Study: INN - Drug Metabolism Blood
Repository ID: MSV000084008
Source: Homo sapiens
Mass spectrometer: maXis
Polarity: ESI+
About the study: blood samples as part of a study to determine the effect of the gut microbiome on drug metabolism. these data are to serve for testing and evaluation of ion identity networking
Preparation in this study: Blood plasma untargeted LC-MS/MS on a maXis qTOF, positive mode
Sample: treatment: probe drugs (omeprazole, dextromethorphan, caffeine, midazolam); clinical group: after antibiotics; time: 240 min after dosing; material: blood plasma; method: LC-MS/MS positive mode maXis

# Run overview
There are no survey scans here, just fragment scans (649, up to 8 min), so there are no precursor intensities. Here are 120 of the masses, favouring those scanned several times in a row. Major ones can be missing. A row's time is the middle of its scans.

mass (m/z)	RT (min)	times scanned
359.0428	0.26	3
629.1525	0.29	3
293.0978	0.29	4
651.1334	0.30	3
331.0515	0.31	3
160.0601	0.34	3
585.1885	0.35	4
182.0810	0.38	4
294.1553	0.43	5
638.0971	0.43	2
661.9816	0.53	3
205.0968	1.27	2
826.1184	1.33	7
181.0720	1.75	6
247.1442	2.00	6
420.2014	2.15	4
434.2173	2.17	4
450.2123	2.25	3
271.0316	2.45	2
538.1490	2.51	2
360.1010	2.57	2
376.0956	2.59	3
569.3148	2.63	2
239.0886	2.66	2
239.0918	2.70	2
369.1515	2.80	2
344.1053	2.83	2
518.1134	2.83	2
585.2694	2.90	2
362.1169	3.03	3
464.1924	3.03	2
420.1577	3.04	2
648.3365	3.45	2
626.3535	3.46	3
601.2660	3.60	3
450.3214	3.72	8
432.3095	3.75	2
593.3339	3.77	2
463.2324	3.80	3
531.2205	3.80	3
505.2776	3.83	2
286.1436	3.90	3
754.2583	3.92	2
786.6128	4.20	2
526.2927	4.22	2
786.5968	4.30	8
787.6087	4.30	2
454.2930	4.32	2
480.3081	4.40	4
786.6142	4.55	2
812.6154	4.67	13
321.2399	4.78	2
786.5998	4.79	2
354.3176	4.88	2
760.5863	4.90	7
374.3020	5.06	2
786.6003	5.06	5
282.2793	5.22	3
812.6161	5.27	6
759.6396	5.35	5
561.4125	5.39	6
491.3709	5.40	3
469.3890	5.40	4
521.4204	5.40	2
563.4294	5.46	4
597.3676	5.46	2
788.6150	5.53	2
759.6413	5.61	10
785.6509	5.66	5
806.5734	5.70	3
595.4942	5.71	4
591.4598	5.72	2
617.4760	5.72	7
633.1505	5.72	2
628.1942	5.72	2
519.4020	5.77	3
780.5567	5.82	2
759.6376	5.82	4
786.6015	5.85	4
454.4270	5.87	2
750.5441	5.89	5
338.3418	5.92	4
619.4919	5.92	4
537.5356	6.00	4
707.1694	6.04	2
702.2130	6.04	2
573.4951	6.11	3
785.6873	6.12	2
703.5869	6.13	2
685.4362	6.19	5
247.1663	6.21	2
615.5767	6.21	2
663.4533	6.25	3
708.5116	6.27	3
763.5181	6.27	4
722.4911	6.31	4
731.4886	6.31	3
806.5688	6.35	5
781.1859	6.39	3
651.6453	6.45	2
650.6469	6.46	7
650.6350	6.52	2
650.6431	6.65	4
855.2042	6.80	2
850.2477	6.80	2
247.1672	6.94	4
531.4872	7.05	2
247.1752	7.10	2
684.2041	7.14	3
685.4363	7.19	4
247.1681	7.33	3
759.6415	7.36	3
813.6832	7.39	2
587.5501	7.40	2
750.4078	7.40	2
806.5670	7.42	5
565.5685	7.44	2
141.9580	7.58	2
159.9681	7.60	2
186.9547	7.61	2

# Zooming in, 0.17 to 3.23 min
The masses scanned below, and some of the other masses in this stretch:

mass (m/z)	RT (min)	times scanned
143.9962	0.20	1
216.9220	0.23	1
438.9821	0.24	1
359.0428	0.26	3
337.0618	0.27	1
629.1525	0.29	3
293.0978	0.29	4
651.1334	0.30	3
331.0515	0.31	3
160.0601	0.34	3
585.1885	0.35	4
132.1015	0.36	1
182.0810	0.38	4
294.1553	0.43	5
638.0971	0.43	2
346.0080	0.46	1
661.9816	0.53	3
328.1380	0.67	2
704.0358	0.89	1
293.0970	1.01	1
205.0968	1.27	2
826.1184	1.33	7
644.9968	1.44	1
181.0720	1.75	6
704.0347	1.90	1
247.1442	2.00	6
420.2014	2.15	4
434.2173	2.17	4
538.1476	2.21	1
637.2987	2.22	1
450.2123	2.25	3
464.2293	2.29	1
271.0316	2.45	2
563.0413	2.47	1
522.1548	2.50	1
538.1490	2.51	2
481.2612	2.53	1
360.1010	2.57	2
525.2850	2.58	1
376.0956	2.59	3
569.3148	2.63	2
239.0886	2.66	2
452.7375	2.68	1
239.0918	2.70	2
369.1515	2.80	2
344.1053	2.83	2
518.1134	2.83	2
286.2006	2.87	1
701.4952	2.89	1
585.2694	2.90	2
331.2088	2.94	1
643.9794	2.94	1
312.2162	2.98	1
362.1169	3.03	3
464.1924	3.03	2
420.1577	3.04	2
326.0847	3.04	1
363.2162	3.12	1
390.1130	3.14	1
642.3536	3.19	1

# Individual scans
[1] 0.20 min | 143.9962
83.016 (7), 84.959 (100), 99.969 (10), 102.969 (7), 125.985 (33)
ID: Likely inorganic or metal-containing ion.

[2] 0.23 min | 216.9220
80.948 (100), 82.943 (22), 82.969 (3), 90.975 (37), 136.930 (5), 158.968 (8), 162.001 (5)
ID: Reads as salt cluster ion (C2O2ClF3Na3+).

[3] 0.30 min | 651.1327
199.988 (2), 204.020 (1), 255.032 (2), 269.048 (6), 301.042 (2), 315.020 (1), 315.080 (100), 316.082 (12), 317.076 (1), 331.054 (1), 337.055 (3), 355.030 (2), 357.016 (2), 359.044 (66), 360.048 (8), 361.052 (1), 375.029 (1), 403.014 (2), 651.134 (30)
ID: Tentative formulas, best first: C25H32O18P+, score 0.21; C30H28NaO15+, score 0.13.

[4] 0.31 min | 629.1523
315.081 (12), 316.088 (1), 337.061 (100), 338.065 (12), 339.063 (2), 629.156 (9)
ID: Tentative formulas, best first: C30H29O15+, score 0.28.

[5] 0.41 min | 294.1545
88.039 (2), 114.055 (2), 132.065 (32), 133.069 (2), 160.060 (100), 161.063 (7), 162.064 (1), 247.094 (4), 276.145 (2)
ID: C12H24NO7+; most likely C12H23NO7 as [M+H]+. No structure assigned. Likely class: Carboxylic acids and derivatives.

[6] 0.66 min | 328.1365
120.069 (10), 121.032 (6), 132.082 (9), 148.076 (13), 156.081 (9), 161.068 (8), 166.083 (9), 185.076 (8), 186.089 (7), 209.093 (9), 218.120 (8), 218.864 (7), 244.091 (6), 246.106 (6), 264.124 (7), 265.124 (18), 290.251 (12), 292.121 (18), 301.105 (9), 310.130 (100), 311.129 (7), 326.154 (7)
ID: C15H22NO7+; most likely C15H21NO7 as [M+H]+. No structure assigned. This scan alone may not settle the call.
Structure candidates for C15H21NO7 [M+H]+, most likely first: O=CC(NC(Cc1ccccc1)C(=O)O)C(O)C(O)C(O)CO: 0.13; not listed: 0.87

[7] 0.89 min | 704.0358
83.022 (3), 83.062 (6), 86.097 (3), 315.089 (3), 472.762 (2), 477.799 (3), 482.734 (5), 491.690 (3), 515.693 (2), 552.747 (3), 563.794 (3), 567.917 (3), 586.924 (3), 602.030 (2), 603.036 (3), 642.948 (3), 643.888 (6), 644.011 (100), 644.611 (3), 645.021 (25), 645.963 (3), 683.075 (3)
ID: Mass differences fit C2H4O2 to 644.011. By mass alone: 83.062 C4H7N2+.

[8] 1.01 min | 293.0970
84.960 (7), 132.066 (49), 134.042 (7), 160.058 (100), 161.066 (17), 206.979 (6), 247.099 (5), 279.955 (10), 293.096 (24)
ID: Composition C10H17N2O8+; not identified further. This scan alone may not settle the call.

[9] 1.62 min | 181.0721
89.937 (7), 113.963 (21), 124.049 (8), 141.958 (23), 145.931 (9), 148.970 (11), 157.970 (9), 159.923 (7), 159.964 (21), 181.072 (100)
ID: Composition C7H9N4O2+; not identified further. This scan alone may not settle the call.

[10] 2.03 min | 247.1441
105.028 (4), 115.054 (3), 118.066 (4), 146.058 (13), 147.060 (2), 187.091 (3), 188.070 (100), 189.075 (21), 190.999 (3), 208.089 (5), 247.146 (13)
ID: Composition C14H19N2O2+; not identified further. This scan alone may not settle the call.

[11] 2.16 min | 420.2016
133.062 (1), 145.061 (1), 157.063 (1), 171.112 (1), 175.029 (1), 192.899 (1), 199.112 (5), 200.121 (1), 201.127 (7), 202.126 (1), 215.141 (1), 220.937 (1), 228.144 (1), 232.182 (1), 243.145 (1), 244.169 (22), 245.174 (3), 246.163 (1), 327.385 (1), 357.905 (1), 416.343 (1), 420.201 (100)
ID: Tentatively O=C(O)C1OC(Oc2ccc3c(c2)C24CCCCC2C(C3)NCC4)C(O)C(O)C1O or a related isomer (C22H29NO7, [M+H]+). Likely class: Morphinans.

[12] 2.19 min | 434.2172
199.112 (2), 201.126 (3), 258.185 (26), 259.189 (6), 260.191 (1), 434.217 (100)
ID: Tentatively dextrorphan O-glucuronide, CN1CCC23CCCCC2C1Cc1ccc(OC2OC(C(=O)O)C(O)C(O)C2O)cc13 or a related isomer (C23H31NO7, [M+H]+). Likely class: Morphinans.

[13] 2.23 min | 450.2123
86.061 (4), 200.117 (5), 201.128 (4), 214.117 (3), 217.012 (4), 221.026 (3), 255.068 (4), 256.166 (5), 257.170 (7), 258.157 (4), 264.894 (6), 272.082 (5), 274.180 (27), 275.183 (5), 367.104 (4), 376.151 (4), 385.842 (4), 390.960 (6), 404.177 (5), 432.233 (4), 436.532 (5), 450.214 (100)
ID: Best ion formula, uncertain: C23H32NO8+. This scan alone may not settle the call.

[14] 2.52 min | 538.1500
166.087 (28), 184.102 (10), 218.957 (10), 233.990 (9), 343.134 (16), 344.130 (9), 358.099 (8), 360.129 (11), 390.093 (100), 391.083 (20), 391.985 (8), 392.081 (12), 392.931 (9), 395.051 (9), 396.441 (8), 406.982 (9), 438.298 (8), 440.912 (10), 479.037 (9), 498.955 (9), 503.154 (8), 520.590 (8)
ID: Tentatively COc1ccc2nc(S(=O)Cc3ncc(COC4OC(C(=O)O)C(O)C(O)C4O)c(OC)c3C)[nH]c2c1 or a related isomer (C23H27N3O10S, [M+H]+). This scan alone may not settle the call.
Structure candidates for C23H27N3O10S [M+H]+, most likely first: COc1ccc2nc(S(=O)Cc3ncc(COC4OC(C(=O)O)C(O)C(O)C4O)c(OC)c3C)[nH]c2c1: 0.37; not listed: 0.63

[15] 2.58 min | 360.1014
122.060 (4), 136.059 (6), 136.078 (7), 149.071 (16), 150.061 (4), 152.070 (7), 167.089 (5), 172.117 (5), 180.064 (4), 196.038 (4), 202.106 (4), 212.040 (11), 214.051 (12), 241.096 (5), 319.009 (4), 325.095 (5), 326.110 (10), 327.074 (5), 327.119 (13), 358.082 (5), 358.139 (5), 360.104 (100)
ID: Best ion formula, uncertain: C17H18N3O4S+.
Structure candidates for C17H17N3O4S [M+H]+, most likely first: Omeprazole sulfide 5-carboxylic acid, COc1ccc2nc(SCc3ncc(C(=O)O)c(OC)c3C)[nH]c2c1: 0.45; not listed: 0.55

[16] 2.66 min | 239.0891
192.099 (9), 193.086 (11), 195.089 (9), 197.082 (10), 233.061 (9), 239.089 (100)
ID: Composition C12H15O5+; not identified further. This scan alone may not settle the call.

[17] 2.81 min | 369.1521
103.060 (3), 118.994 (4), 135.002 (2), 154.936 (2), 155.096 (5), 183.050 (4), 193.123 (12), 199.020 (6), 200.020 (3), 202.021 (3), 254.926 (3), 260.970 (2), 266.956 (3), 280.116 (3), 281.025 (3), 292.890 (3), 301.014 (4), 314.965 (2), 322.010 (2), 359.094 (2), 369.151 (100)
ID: Best ion formula, uncertain: C16H26NaO8+. This scan alone may not settle the call.

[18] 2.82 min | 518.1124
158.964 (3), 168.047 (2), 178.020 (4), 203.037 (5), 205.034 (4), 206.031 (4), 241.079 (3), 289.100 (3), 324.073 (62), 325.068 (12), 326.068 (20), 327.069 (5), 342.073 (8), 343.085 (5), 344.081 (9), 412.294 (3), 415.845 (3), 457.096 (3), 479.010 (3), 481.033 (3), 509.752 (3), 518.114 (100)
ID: Tentatively 1-hydroxymidazolam beta-glucuronide, O=C(O)C1OC(OCc2ncc3n2-c2ccc(Cl)cc2C(c2ccccc2F)=NC3)C(O)C(O)C1O or a related isomer (C24H21ClFN3O7, [M+H]+). Likely class: Benzodiazepines.

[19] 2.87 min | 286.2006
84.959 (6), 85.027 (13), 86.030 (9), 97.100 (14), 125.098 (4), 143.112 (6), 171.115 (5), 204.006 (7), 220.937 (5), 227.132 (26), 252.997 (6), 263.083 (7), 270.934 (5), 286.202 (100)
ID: Composition C15H28NO4+; not identified further.

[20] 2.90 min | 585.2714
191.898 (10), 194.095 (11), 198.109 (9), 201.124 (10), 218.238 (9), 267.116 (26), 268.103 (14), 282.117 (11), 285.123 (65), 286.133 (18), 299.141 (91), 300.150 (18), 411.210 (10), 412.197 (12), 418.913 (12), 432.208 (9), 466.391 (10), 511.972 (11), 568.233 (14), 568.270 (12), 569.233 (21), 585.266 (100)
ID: Best ion formula, uncertain: C33H37N4O6+. This scan alone may not settle the call.
Structure candidates for C33H36N4O6 [M+H]+, most likely first: C=CC1=C(C)C(=O)NC1=Cc1[nH]c(Cc2[nH]c(C=C3NC(=O)C(C)=C3C=C)c(C)c2CCC(=O)O)c(CCC(=O)O)c1C: 0.05; C=Cc1c(Cc2[nH]c(C=c3[nH]c(O)c(CCC(=O)O)c3=C)c(C)c2C=C)[nH]c(C=c2[nH]c(O)c(CCC(=O)O)c2=C)c1C: 0.03; C=C=c1c(C)c(O)[nH]c1=Cc1[nH]c(Cc2[nH]c(C=c3[nH]c(O)c(C)c3=C=C)c(C)c2CCC(=O)O)c(CCC(=O)O)c1C: 0.03; not listed: 0.89

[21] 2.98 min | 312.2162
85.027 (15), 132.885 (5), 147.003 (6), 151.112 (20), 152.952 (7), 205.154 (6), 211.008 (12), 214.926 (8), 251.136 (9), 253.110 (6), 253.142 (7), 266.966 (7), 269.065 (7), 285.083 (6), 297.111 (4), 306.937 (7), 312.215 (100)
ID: Best ion formula, uncertain: C17H30NO4+. This scan alone may not settle the call.

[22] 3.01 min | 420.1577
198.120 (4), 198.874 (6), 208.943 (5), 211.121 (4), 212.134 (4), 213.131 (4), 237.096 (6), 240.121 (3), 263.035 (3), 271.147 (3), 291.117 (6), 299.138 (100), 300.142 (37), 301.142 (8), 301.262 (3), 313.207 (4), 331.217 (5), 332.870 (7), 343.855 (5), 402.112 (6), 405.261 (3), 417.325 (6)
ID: C20H26N3O5S+; most likely C20H25N3O5S as [M+H]+. No structure assigned.

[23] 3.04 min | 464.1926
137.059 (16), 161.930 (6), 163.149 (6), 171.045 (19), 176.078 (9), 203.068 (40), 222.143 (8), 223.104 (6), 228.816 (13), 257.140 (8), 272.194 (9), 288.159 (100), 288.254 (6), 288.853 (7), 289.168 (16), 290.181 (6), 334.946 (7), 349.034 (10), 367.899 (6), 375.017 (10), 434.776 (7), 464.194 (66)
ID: C23H30NO9+; most likely C23H29NO9 as [M+H]+. No structure assigned. Likely class: Organooxygen compounds. This scan alone may not settle the call.
Structure candidates for C23H29NO9 [M+H]+, most likely first: COc1cc(C=CC=CC(=O)N2CCCCC2)ccc1OC1OC(C(=O)O)C(O)C(O)C1O (in silico): 0.18; not listed: 0.82

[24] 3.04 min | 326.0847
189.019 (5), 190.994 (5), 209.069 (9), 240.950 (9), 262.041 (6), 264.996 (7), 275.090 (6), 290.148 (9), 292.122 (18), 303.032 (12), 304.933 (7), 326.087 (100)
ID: Best ion formula, uncertain: C18H14ClFN3+. This scan alone may not settle the call.

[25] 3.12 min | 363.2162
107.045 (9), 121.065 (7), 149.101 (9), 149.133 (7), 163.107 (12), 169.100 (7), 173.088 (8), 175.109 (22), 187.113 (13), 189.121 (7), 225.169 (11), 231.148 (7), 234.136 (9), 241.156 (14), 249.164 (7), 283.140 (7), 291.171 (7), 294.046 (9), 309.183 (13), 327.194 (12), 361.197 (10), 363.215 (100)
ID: Composition C21H31O5+; not identified further. This scan alone may not settle the call.

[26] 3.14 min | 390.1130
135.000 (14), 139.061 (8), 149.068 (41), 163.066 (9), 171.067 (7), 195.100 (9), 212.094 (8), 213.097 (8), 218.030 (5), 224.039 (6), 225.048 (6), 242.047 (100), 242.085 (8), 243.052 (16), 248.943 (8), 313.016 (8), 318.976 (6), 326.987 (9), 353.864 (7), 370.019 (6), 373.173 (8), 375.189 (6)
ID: Likely COC(=O)c1cnc(CS(=O)c2nc3ccc(OC)cc3[nH]2)c(C)c1OC (C18H19N3O5S, [M+H]+).
Structure candidates for C18H19N3O5S [M+H]+, most likely first: COC(=O)c1cnc(CS(=O)c2nc3ccc(OC)cc3[nH]2)c(C)c1OC: 0.73; not listed: 0.27

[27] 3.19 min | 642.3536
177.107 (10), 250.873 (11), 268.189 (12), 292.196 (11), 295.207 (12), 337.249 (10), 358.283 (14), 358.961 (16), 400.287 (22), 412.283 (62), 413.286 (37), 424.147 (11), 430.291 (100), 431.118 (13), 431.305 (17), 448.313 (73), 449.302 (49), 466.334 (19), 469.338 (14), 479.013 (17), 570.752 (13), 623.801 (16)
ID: Best ion formula, uncertain: C32H52NO12+. This scan alone may not settle the call.
Structure candidates for C32H51NO12 [M+H]+, most likely first: CC(CCC(=O)NCC(=O)O)C1CCC2C3C(O)CC4CC(OC5OC(C(=O)O)C(O)C(O)C5O)CCC4(C)C3CC(O)C12C: 0.24; CC(CCC(=O)NCC(=O)O)C1CCC2C3CCC4CC(OC5OC(C(=O)O)C(O)C(O)C5O)CC(O)C4(C)C3CC(O)C12C: 0.04; not listed: 0.72

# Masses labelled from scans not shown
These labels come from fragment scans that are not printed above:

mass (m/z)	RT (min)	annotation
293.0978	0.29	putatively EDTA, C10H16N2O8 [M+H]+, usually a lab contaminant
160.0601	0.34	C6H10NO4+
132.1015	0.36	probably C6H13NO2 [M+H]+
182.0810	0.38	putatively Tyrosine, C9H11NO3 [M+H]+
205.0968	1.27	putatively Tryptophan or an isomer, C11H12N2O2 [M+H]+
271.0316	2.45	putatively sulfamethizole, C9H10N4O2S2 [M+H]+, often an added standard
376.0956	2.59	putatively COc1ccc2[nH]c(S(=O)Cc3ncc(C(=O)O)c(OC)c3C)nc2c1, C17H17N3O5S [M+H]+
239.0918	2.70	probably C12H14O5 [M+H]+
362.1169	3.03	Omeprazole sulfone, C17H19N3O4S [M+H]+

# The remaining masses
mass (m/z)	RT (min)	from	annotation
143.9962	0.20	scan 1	probably an inorganic or metal-containing ion
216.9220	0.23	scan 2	probably a salt cluster ion
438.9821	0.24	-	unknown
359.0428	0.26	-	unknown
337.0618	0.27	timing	probably [M+2Na-H]+ of the molecule that gives 293.0978 (putatively EDTA), usually a lab contaminant
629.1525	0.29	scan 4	unknown
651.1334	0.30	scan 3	unknown
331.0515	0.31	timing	probably [M+K]+ of the molecule that gives 293.0978 (putatively EDTA), usually a lab contaminant
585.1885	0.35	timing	probably [2M+H]+ of the molecule that gives 293.0978 (putatively EDTA), usually a lab contaminant
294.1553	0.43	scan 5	probably C12H23NO7 [M+H]+
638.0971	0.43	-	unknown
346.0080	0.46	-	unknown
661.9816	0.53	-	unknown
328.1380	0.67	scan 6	probably C15H21NO7 [M+H]+
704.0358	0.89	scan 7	unknown
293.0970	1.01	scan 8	probably C10H17N2O8+
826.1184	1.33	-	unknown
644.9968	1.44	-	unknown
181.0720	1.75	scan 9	probably C7H9N4O2+
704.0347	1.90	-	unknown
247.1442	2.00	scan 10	probably C14H19N2O2+
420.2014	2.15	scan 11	tentatively O=C(O)C1OC(Oc2ccc3c(c2)C24CCCCC2C(C3)NCC4)C(O)C(O)C1O or an isomer, C22H29NO7 [M+H]+
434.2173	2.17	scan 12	tentatively dextrorphan O-glucuronide or an isomer, C23H31NO7 [M+H]+
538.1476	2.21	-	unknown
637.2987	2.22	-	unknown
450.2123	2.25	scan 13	tentatively C23H32NO8+
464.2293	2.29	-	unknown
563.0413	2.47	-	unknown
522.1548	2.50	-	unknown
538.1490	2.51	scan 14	tentatively COc1ccc2nc(S(=O)Cc3ncc(COC4OC(C(=O)O)C(O)C(O)C4O)c(OC)c3C)[nH]c2c1 or an isomer, C23H27N3O10S [M+H]+
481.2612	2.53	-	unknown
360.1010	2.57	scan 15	tentatively C17H18N3O4S+
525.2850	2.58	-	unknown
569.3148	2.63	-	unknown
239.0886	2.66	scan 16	probably C12H15O5+
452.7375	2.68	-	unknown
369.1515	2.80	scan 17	tentatively C16H26NaO8+
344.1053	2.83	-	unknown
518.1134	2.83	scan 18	tentatively 1-hydroxymidazolam beta-glucuronide or an isomer, C24H21ClFN3O7 [M+H]+
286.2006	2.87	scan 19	probably C15H28NO4+
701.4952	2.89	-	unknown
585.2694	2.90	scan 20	tentatively C33H37N4O6+
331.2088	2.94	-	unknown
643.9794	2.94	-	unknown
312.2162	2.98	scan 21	tentatively C17H30NO4+
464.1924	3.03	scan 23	probably C23H29NO9 [M+H]+
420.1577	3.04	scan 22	probably C20H25N3O5S [M+H]+
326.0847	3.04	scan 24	tentatively C18H14ClFN3+
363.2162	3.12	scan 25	probably C21H31O5+
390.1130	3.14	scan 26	likely COC(=O)c1cnc(CS(=O)c2nc3ccc(OC)cc3[nH]2)c(C)c1OC, C18H19N3O5S [M+H]+
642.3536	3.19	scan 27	tentatively C32H52NO12+

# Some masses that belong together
- At 0.29 min, 4 masses probably come from one molecule, putatively EDTA (C10H16N2O8), usually a lab contaminant: 293.0978 [M+H]+, 331.0515 [M+K]+, 337.0618 [M+2Na-H]+ and 585.1885 [2M+H]+.